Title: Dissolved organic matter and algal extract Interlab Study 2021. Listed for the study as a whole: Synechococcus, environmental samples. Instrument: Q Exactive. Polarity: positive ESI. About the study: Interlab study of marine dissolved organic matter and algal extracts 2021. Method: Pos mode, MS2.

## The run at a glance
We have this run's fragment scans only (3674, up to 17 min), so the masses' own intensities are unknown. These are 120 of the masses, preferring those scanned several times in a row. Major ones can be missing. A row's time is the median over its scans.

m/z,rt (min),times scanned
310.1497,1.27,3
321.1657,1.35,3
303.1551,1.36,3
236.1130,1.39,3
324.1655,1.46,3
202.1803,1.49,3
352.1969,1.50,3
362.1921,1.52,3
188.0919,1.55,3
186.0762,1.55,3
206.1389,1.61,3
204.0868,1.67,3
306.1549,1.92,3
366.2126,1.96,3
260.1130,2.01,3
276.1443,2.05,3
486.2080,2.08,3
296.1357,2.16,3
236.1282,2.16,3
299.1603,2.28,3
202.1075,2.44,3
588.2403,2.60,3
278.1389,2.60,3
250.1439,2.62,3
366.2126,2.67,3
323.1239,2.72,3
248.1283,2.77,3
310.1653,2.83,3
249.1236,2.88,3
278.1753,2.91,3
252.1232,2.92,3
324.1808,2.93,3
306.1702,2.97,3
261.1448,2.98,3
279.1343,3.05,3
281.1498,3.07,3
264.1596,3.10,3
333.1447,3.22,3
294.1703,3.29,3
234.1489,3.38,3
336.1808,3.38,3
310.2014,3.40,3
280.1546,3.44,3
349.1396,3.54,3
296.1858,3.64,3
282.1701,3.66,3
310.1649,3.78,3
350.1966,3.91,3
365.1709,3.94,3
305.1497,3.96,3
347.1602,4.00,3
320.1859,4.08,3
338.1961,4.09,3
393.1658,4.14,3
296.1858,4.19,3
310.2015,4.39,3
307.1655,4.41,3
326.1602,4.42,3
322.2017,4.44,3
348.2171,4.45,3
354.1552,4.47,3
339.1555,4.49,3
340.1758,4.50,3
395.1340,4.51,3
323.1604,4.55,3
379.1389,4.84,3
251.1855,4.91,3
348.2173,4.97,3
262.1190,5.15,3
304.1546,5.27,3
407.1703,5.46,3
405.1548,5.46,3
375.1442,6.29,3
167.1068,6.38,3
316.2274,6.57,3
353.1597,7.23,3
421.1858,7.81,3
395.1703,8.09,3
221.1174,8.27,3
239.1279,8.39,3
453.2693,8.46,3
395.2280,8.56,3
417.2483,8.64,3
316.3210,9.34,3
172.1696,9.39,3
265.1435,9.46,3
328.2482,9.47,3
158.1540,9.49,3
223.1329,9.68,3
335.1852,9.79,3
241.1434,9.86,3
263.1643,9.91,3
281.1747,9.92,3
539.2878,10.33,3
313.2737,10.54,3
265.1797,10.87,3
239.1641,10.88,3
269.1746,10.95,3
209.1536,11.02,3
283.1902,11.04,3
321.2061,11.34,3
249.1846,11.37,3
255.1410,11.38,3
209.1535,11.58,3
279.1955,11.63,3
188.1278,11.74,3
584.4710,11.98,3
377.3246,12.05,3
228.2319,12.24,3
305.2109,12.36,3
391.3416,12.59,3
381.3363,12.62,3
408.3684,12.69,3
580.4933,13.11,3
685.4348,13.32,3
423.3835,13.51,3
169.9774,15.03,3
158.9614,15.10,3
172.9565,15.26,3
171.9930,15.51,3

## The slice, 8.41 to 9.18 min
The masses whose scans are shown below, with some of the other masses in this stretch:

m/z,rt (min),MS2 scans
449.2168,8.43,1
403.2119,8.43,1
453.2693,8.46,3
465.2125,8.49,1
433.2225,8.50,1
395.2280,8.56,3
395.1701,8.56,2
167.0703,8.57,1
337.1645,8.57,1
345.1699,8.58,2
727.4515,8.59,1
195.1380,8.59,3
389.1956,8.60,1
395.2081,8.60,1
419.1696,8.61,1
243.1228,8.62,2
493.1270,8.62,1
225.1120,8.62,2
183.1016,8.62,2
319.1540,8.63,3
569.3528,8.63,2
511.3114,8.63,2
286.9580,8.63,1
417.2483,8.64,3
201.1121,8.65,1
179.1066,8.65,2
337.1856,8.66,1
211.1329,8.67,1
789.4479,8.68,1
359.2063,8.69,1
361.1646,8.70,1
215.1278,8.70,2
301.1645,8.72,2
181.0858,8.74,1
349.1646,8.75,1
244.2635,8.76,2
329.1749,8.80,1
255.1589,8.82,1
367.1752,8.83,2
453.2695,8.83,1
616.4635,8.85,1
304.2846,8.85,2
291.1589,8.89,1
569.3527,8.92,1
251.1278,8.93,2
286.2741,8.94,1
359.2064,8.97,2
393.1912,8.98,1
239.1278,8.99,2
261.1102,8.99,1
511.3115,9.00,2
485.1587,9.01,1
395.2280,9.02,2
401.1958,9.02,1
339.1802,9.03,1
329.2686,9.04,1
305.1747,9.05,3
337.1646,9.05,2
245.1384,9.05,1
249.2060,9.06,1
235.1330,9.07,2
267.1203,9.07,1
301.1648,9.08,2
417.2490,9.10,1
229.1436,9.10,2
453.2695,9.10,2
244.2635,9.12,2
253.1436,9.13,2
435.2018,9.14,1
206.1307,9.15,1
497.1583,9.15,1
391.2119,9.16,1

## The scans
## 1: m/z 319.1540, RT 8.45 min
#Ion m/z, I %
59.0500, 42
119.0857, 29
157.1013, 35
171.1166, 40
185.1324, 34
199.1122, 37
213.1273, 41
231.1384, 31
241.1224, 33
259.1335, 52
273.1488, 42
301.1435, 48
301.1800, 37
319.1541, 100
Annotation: The ion is C18H23O5+. (p = 1.00).
Annotated peaks: 319.1541 C18H23O5+ precursor; 301.1435 C18H21O4+ (H2O lost); 273.1488 C17H21O3+ (CH2O2 lost); 259.1335 C16H19O3+ (C2H4O2 lost); 241.1224 C16H17O2+ (C2H6O3 lost); 231.1384 C15H19O2+ (C3H4O3 lost); 213.1273 C15H17O+; 199.1122 C14H15O+; 185.1324 C14H17+; 171.1166 C13H15+; 157.1013 C12H13+; 119.0857 C9H11+; 59.0500 C3H7O+

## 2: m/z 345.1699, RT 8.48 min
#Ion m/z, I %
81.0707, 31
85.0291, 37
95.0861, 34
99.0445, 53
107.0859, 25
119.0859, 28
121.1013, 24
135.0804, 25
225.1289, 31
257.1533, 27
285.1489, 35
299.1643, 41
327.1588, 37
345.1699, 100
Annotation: The ion is C20H25O5+. (p = 0.99).
Annotated peaks: 345.1699 C20H25O5+ precursor; 299.1643 C19H23O3+ (CH2O2 lost); 285.1489 C18H21O3+ (C2H4O2 lost); 225.1289 C16H17O+; 135.0804 C9H11O+; 119.0859 C9H11+; 107.0859 C8H11+; 99.0445 C5H7O2+; 95.0861 C7H11+; 85.0291 C4H5O2+; 81.0707 C6H9+

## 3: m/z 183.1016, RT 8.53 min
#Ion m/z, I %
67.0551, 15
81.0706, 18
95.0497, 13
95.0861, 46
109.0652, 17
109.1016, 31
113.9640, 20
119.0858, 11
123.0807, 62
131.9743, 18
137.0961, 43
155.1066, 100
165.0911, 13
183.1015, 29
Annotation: The ion is C10H15O3+. (p = 1.00).
Annotated peaks: 183.1015 C10H15O3+ precursor; 165.0911 C10H13O2+ (H2O lost); 155.1066 C9H15O2+ (CO lost); 137.0961 C9H13O+ (CH2O2 lost); 119.0858 C9H11+ (CH2O2 + H2O lost); 109.1016 C8H13+ (C2H2O3 lost); 109.0652 C7H9O+ (C3H6O2 lost); 95.0861 C7H11+ (C3H4O3 lost); 95.0497 C6H7O+ (C4H8O2 lost); 81.0706 C6H9+; 67.0551 C5H7+

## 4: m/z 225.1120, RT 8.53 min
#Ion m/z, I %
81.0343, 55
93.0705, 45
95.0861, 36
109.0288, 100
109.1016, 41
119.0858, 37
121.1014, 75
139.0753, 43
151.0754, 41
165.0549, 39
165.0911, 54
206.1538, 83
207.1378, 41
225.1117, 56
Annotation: The ion is C12H17O4+. (p = 1.00).
Annotated peaks: 225.1117 C12H17O4+ precursor; 165.0911 C10H13O2+ (C2H4O2 lost); 165.0549 C9H9O3+ (C3H8O lost); 151.0754 C9H11O2+ (C3H6O2 lost); 139.0753 C8H11O2+ (C4H6O2 lost); 119.0858 C9H11+; 109.1016 C8H13+; 109.0288 C6H5O2+; 95.0861 C7H11+; 93.0705 C7H9+; 81.0343 C5H5O+

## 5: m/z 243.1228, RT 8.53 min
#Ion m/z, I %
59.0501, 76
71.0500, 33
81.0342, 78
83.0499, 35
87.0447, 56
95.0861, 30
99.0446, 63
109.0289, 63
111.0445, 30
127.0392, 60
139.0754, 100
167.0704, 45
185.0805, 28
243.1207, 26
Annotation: The ion is C12H19O5+. (p = 1.00).
Annotated peaks: 243.1207 C12H19O5+ precursor; 185.0805 C9H13O4+ (C3H6O lost); 167.0704 C9H11O3+ (C3H8O2 lost); 139.0754 C8H11O2+; 127.0392 C6H7O3+; 111.0445 C6H7O2+; 109.0289 C6H5O2+; 99.0446 C5H7O2+; 95.0861 C7H11+; 87.0447 C4H7O2+; 83.0499 C5H7O+; 81.0342 C5H5O+; 71.0500 C4H7O+; 59.0501 C3H7O+
Candidates for C12H18O5 [M+H]+, with the chance of each: CC1(C)OC2CC3OC(C)(C)OC3C(=O)C2O1 (0.10); not listed (0.90)

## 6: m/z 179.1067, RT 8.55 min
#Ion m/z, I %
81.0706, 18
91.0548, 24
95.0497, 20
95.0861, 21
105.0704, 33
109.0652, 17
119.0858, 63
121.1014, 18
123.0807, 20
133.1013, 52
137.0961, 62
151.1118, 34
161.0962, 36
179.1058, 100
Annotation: The ion is C11H15O2+. (p = 1.00).
Annotated peaks: 179.1058 C11H15O2+ precursor; 161.0962 C11H13O+ (H2O lost); 151.1118 C10H15O+ (CO lost); 137.0961 C9H13O+ (C2H2O lost); 119.0858 C9H11+ (C2H4O2 lost); 109.0652 C7H9O+ (C4H6O lost); 105.0704 C8H9+ (C3H6O2 lost); 95.0861 C7H11+ (C4H4O2 lost); 95.0497 C6H7O+ (C5H8O lost); 91.0548 C7H7+ (C4H8O2 lost); 81.0706 C6H9+ (C5H6O2 lost)

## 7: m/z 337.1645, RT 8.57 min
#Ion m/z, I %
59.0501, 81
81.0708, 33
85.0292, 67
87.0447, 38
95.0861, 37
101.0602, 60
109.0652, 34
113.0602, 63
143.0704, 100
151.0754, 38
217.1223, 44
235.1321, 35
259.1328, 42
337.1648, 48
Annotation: The ion is C18H25O6+. (p = 0.99).
Annotated peaks: 337.1648 C18H25O6+ precursor; 259.1328 C16H19O3+ (C2H6O3 lost); 217.1223 C14H17O2+; 151.0754 C9H11O2+; 143.0704 C7H11O3+; 113.0602 C6H9O2+; 109.0652 C7H9O+; 101.0602 C5H9O2+; 95.0861 C7H11+; 87.0447 C4H7O2+; 85.0292 C4H5O2+; 81.0708 C6H9+; 59.0501 C3H7O+

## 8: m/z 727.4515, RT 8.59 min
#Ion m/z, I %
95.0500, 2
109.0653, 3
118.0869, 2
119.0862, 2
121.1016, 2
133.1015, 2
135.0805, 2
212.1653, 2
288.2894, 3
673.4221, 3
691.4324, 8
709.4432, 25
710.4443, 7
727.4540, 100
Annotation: Precursor loses H2O to 709.4432, 2 H2O to 691.4324, 3 H2O to 673.4221. By mass alone: 135.0805 C9H11O+, 119.0862 C9H11+, 118.0869 C5H12NO2+, 109.0653 C7H9O+, 95.0500 C6H7O+. Ranked ion formulas (unconfirmed): C41H63N2O9+ 0.16.

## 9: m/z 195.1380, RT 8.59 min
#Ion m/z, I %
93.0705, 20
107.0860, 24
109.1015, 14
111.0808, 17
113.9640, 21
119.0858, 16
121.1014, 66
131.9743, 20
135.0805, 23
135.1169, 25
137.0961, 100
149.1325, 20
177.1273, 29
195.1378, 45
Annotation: The ion is C12H19O2+. (p = 1.00).
Annotated peaks: 195.1378 C12H19O2+ precursor; 177.1273 C12H17O+ (H2O lost); 149.1325 C11H17+ (CH2O2 lost); 137.0961 C9H13O+ (C3H6O lost); 135.1169 C10H15+ (C2H4O2 lost); 135.0805 C9H11O+ (C3H8O lost); 119.0858 C9H11+ (C3H8O2 lost); 111.0808 C7H11O+ (C5H8O lost); 109.1015 C8H13+ (C4H6O2 lost); 107.0860 C8H11+ (C4H8O2 lost); 93.0705 C7H9+

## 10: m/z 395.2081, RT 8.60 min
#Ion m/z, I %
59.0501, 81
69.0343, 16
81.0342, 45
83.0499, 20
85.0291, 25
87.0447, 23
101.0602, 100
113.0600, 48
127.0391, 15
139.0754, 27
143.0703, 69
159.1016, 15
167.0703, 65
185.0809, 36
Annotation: By mass alone: 143.0703 C7H11O3+, 127.0391 C6H7O3+, 113.0600 C6H9O2+, 101.0602 C5H9O2+, 87.0447 C4H7O2+, 85.0291 C4H5O2+, 83.0499 C5H7O+, 81.0342 C5H5O+, 69.0343 C4H5O+.

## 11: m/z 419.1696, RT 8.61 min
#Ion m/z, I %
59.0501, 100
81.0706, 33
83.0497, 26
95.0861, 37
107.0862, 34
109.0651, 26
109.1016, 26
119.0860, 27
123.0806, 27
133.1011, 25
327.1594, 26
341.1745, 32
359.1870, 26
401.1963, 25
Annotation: Likely formula C22H26O8 ([M+H]+, ion C22H27O8+). (p = 0.72).
Annotated peaks: 341.1745 C21H25O4+ (CH2O4 lost); 327.1594 C20H23O4+ (C2H4O4 lost); 119.0860 C9H11+; 109.1016 C8H13+; 109.0651 C7H9O+; 107.0862 C8H11+; 95.0861 C7H11+; 83.0497 C5H7O+; 81.0706 C6H9+; 59.0501 C3H7O+

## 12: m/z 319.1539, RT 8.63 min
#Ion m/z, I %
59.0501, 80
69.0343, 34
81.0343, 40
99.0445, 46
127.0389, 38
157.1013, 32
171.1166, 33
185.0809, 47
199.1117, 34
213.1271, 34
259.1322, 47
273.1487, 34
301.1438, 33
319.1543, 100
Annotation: The ion is C18H23O5+. (p = 0.99).
Annotated peaks: 319.1543 C18H23O5+ precursor; 301.1438 C18H21O4+ (H2O lost); 273.1487 C17H21O3+ (CH2O2 lost); 213.1271 C15H17O+; 199.1117 C14H15O+; 185.0809 C9H13O4+; 171.1166 C13H15+; 157.1013 C12H13+; 127.0389 C6H7O3+; 99.0445 C5H7O2+; 81.0343 C5H5O+; 69.0343 C4H5O+; 59.0501 C3H7O+

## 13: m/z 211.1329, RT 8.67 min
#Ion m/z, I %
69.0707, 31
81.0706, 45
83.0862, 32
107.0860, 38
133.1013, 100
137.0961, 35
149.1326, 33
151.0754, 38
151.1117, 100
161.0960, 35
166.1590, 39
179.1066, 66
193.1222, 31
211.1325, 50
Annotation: The ion is C12H19O3+. (p = 1.00).
Annotated peaks: 211.1325 C12H19O3+ precursor; 193.1222 C12H17O2+ (H2O lost); 179.1066 C11H15O2+ (CH4O lost); 161.0960 C11H13O+; 151.1117 C10H15O+ (C2H4O2 lost); 151.0754 C9H11O2+ (C3H8O lost); 149.1326 C11H17+ (CH2O3 lost); 137.0961 C9H13O+ (C3H6O2 lost); 107.0860 C8H11+; 83.0862 C6H11+; 81.0706 C6H9+; 69.0707 C5H9+

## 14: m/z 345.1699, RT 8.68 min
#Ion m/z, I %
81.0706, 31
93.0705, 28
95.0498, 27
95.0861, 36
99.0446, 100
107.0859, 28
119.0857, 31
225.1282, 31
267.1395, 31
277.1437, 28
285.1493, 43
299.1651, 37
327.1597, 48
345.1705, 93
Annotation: The ion is C20H25O5+. (p = 1.00).
Annotated peaks: 345.1705 C20H25O5+ precursor; 327.1597 C20H23O4+ (H2O lost); 299.1651 C19H23O3+ (CH2O2 lost); 285.1493 C18H21O3+ (C2H4O2 lost); 277.1437 C16H21O4+ (C4H4O lost); 267.1395 C18H19O2+ (C2H6O3 lost); 225.1282 C16H17O+; 119.0857 C9H11+; 107.0859 C8H11+; 99.0446 C5H7O2+; 95.0861 C7H11+; 95.0498 C6H7O+; 93.0705 C7H9+; 81.0706 C6H9+

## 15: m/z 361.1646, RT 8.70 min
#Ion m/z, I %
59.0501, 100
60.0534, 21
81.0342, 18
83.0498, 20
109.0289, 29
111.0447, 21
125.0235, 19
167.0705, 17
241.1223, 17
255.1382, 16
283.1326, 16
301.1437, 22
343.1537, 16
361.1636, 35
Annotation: Likely formula C20H24O6 ([M+H]+, ion C20H25O6+). (p = 0.92).
Annotated peaks: 361.1636 C20H25O6+ precursor; 301.1437 C18H21O4+ (C2H4O2 lost); 255.1382 C17H19O2+; 241.1223 C16H17O2+; 167.0705 C9H11O3+; 125.0235 C6H5O3+; 111.0447 C6H7O2+; 109.0289 C6H5O2+; 83.0498 C5H7O+; 81.0342 C5H5O+; 59.0501 C3H7O+

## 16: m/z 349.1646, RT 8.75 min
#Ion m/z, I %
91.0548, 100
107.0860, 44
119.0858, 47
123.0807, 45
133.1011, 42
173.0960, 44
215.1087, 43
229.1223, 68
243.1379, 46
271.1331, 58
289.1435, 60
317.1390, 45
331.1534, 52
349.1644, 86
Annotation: The ion is C19H25O6+. (p = 1.00).
Annotated peaks: 349.1644 C19H25O6+ precursor; 317.1390 C18H21O5+ (CH4O lost); 289.1435 C17H21O4+ (C2H4O2 lost); 271.1331 C17H19O3+ (C2H6O3 lost); 243.1379 C16H19O2+; 229.1223 C15H17O2+; 173.0960 C12H13O+; 119.0858 C9H11+; 107.0860 C8H11+; 91.0548 C7H7+

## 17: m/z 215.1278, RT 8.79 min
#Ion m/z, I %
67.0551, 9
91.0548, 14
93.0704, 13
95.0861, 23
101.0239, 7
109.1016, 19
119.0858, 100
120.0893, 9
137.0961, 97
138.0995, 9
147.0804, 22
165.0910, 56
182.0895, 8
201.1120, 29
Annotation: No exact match. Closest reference: 10-Methoxy-10-oxodecanoic acid, COC(=O)CCCCCCCCC(=O)O ([M+H]+ 217.1434), shifted by -2.0157 (-H2). 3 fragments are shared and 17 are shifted. Likely C11H18O4, observed as [M+H]+. Treat the relationship as a lead only.
Annotated peaks: 201.1120 C10H17O4+ (CH2 lost); 165.0910 C10H13O2+; 147.0804 C10H11O+; 137.0961 C9H13O+ (C2H6O3 lost); 119.0858 C9H11+; 109.1016 C8H13+; 95.0861 C7H11+; 93.0704 C7H9+; 91.0548 C7H7+; 67.0551 C5H7+

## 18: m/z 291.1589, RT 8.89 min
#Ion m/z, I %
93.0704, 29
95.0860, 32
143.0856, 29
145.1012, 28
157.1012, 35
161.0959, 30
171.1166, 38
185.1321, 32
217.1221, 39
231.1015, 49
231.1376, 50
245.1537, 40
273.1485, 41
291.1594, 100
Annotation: The ion is C17H23O4+. (p = 1.00).
Annotated peaks: 291.1594 C17H23O4+ precursor; 273.1485 C17H21O3+ (H2O lost); 245.1537 C16H21O2+ (CH2O2 lost); 231.1015 C14H15O3+ (C3H8O lost); 217.1221 C14H17O2+ (C3H6O2 lost); 185.1321 C14H17+; 171.1166 C13H15+; 161.0959 C11H13O+; 157.1012 C12H13+; 145.1012 C11H13+; 143.0856 C11H11+; 95.0860 C7H11+; 93.0704 C7H9+

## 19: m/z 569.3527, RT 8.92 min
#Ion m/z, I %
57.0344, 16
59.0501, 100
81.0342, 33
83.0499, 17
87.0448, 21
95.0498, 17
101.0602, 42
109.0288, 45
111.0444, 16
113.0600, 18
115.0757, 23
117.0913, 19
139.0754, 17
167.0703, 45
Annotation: Likely formula C27H52O12 ([M+H]+, ion C27H53O12+). (p = 0.71).
Annotated peaks: 167.0703 C9H11O3+; 139.0754 C8H11O2+; 117.0913 C6H13O2+; 115.0757 C6H11O2+; 113.0600 C6H9O2+; 111.0444 C6H7O2+; 109.0288 C6H5O2+; 101.0602 C5H9O2+; 95.0498 C6H7O+; 87.0448 C4H7O2+; 83.0499 C5H7O+; 81.0342 C5H5O+; 59.0501 C3H7O+; 57.0344 C3H5O+

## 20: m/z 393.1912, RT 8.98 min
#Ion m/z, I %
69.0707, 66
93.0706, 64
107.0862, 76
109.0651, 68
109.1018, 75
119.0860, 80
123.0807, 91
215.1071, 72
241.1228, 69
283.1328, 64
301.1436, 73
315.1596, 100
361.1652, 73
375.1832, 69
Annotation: Likely formula C21H28O7 ([M+H]+, ion C21H29O7+). (p = 0.84).
Annotated peaks: 361.1652 C20H25O6+ (CH4O lost); 315.1596 C19H23O4+ (C2H6O3 lost); 301.1436 C18H21O4+ (C3H8O3 lost); 283.1328 C18H19O3+; 241.1228 C16H17O2+; 215.1071 C14H15O2+; 119.0860 C9H11+; 109.1018 C8H13+; 109.0651 C7H9O+; 107.0862 C8H11+; 93.0706 C7H9+; 69.0707 C5H9+

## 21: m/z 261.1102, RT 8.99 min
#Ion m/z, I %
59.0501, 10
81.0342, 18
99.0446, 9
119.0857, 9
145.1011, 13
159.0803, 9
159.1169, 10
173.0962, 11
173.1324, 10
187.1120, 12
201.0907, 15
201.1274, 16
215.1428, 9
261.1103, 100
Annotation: Tentative composition C13H18NaO4+. The call may need more than this one scan. (p = 0.63).
Annotated peaks: 261.1103 C13H18NaO4+ precursor; 201.0907 C13H13O2+; 187.1120 C13H15O+; 173.0962 C12H13O+; 159.1169 C12H15+; 159.0803 C11H11O+; 145.1011 C11H13+; 119.0857 C9H11+; 99.0446 C5H7O2+; 81.0342 C5H5O+; 59.0501 C3H7O+

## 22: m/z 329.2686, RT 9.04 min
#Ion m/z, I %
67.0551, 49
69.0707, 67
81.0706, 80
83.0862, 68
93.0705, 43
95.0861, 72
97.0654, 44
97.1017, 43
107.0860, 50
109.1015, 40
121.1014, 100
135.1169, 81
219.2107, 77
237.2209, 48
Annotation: Likely formula C19H36O4 ([M+H]+, ion C19H37O4+). (p = 0.93). Class: Glycerolipids.
Annotated peaks: 219.2107 C16H27+; 135.1169 C10H15+; 109.1015 C8H13+; 107.0860 C8H11+; 97.1017 C7H13+; 97.0654 C6H9O+; 95.0861 C7H11+; 93.0705 C7H9+; 83.0862 C6H11+; 81.0706 C6H9+; 69.0707 C5H9+; 67.0551 C5H7+

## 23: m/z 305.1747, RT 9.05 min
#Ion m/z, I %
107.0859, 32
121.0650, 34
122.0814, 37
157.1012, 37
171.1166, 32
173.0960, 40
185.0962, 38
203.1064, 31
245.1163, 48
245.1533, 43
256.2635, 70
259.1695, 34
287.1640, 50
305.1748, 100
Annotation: The ion is C18H25O4+. (p = 1.00).
Annotated peaks: 305.1748 C18H25O4+ precursor; 287.1640 C18H23O3+ (H2O lost); 259.1695 C17H23O2+ (CH2O2 lost); 203.1064 C13H15O2+; 185.0962 C13H13O+; 173.0960 C12H13O+; 171.1166 C13H15+; 157.1012 C12H13+; 121.0650 C8H9O+; 107.0859 C8H11+

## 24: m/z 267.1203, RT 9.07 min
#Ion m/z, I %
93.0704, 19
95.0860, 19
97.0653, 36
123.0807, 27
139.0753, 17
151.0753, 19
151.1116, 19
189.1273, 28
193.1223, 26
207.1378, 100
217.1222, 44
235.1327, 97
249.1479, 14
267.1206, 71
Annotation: Tentative composition C12H20NaO5+. (p = 0.52).
Annotated peaks: 267.1206 C12H20NaO5+ precursor; 193.1223 C12H17O2+; 151.1116 C10H15O+; 151.0753 C9H11O2+; 139.0753 C8H11O2+; 97.0653 C6H9O+; 95.0860 C7H11+; 93.0704 C7H9+

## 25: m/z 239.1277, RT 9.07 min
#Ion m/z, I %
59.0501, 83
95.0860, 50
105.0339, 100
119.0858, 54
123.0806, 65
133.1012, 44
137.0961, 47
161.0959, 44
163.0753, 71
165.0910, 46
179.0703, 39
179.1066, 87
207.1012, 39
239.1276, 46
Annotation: Likely formula C13H18O4 ([M+H]+, ion C13H19O4+). (p = 0.89).
Annotated peaks: 239.1276 C13H19O4+ precursor; 179.1066 C11H15O2+ (C2H4O2 lost); 179.0703 C10H11O3+ (C3H8O lost); 165.0910 C10H13O2+ (C3H6O2 lost); 163.0753 C10H11O2+ (C3H8O2 lost); 161.0959 C11H13O+ (C2H6O3 lost); 137.0961 C9H13O+; 119.0858 C9H11+; 105.0339 C7H5O+; 95.0860 C7H11+; 59.0501 C3H7O+

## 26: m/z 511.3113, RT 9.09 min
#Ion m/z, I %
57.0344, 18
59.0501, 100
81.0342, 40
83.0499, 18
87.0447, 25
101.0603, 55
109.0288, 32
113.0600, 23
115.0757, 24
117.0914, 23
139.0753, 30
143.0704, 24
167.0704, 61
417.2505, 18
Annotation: Tentative composition C24H47O11+. (p = 0.58).
Annotated peaks: 417.2505 C21H37O8+; 167.0704 C9H11O3+; 143.0704 C7H11O3+; 139.0753 C8H11O2+; 117.0914 C6H13O2+; 115.0757 C6H11O2+; 113.0600 C6H9O2+; 109.0288 C6H5O2+; 101.0603 C5H9O2+; 87.0447 C4H7O2+; 83.0499 C5H7O+; 81.0342 C5H5O+; 59.0501 C3H7O+; 57.0344 C3H5O+

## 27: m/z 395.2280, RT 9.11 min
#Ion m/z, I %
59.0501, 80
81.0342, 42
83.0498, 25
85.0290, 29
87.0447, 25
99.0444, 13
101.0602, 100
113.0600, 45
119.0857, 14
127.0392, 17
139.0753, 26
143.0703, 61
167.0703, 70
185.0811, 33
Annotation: Tentative composition C18H35O9+. (p = 0.59).
Annotated peaks: 185.0811 C9H13O4+; 167.0703 C9H11O3+; 143.0703 C7H11O3+; 139.0753 C8H11O2+; 127.0392 C6H7O3+; 119.0857 C9H11+; 113.0600 C6H9O2+; 101.0602 C5H9O2+; 99.0444 C5H7O2+; 87.0447 C4H7O2+; 85.0290 C4H5O2+; 83.0498 C5H7O+; 81.0342 C5H5O+; 59.0501 C3H7O+

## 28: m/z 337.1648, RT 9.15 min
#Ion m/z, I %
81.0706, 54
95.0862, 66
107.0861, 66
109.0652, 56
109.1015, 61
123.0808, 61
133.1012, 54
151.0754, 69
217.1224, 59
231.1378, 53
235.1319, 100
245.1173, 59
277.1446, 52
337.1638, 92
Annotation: The ion is C18H25O6+. (p = 0.97).
Annotated peaks: 337.1638 C18H25O6+ precursor; 277.1446 C16H21O4+ (C2H4O2 lost); 245.1173 C15H17O3+ (C3H8O3 lost); 231.1378 C15H19O2+; 217.1224 C14H17O2+; 151.0754 C9H11O2+; 109.1015 C8H13+; 109.0652 C7H9O+; 107.0861 C8H11+; 95.0862 C7H11+; 81.0706 C6H9+

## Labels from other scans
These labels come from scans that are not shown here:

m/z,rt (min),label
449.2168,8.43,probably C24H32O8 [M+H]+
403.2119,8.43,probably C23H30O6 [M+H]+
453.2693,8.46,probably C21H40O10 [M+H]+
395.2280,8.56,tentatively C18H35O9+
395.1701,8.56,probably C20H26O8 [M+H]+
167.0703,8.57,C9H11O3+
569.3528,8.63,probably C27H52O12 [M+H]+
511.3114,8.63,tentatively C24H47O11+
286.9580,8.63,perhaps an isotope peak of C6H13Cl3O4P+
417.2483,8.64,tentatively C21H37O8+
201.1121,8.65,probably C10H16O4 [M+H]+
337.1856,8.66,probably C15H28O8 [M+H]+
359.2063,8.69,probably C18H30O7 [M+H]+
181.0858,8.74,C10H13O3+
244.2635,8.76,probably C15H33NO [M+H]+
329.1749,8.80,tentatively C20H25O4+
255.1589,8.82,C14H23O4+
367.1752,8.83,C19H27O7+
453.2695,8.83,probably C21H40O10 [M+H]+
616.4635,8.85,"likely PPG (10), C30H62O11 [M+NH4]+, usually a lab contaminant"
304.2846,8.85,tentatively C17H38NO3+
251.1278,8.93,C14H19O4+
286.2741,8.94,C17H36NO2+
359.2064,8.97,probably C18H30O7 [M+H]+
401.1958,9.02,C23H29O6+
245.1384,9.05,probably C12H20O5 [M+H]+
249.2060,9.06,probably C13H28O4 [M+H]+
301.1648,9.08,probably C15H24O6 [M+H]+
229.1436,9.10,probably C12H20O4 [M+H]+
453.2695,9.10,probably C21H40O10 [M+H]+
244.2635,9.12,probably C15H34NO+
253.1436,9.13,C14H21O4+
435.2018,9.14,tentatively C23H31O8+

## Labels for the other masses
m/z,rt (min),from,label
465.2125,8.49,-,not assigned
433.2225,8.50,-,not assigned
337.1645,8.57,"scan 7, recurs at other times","C18H25O6+ (perhaps background, or a peak's tail)"
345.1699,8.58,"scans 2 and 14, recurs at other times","C20H25O5+ (perhaps background, or a peak's tail)"
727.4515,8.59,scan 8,not assigned
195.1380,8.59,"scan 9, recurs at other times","C12H19O2+ (perhaps background, or a peak's tail)"
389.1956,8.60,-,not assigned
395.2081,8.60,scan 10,not assigned
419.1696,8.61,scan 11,probably C22H26O8 [M+H]+
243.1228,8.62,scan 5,C12H19O5+
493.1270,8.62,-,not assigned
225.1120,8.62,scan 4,C12H17O4+
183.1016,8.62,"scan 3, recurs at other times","C10H15O3+ (perhaps background, or a peak's tail)"
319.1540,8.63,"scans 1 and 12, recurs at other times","C18H23O5+ (perhaps background, or a peak's tail)"
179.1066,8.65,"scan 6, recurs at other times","C11H15O2+ (perhaps background, or a peak's tail)"
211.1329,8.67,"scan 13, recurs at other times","C12H19O3+ (perhaps background, or a peak's tail)"
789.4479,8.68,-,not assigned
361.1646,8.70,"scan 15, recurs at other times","probably C20H24O6 [M+H]+ (perhaps background, or a peak's tail)"
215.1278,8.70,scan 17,probably C11H18O4 [M+H]+
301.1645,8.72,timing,probably [M+H-2H2O]+ of the molecule that gives 337.1856 (C15H28O8)
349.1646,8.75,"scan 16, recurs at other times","C19H25O6+ (perhaps background, or a peak's tail)"
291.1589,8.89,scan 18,C17H23O4+
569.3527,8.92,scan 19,probably C27H52O12 [M+H]+
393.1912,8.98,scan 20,probably C21H28O7 [M+H]+
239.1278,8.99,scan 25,probably C13H18O4 [M+H]+
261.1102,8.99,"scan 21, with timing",probably [M+Na]+ of the molecule that gives 239.1278 (C13H18O4)
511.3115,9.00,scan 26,tentatively C24H47O11+
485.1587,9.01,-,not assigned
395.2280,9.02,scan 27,tentatively C18H35O9+
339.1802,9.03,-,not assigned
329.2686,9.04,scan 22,probably C19H36O4 [M+H]+
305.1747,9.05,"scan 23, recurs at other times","C18H25O4+ (perhaps background, or a peak's tail)"
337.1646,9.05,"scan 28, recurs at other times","C18H25O6+ (perhaps background, or a peak's tail)"
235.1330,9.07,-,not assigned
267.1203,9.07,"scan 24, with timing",probably [M+Na]+ of the molecule that gives 245.1384 (C12H20O5)
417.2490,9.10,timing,probably [M+H-2H2O]+ of the molecule that gives 453.2695 (C21H40O10)
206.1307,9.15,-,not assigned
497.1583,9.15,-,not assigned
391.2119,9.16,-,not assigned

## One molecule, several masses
- At 8.66 min, 2 masses probably come from one molecule, C15H28O8: 337.1856 [M+H]+ and 301.1645 [M+H-2H2O]+.
- At 8.99 min, 2 masses probably come from one molecule, C13H18O4: 239.1278 [M+H]+ and 261.1102 [M+Na]+.
- At 9.05 min, 2 masses probably come from one molecule, C12H20O5: 245.1384 [M+H]+ and 267.1203 [M+Na]+.
- At 9.10 min, 2 masses probably come from one molecule, C21H40O10: 453.2695 [M+H]+ and 417.2490 [M+H-2H2O]+.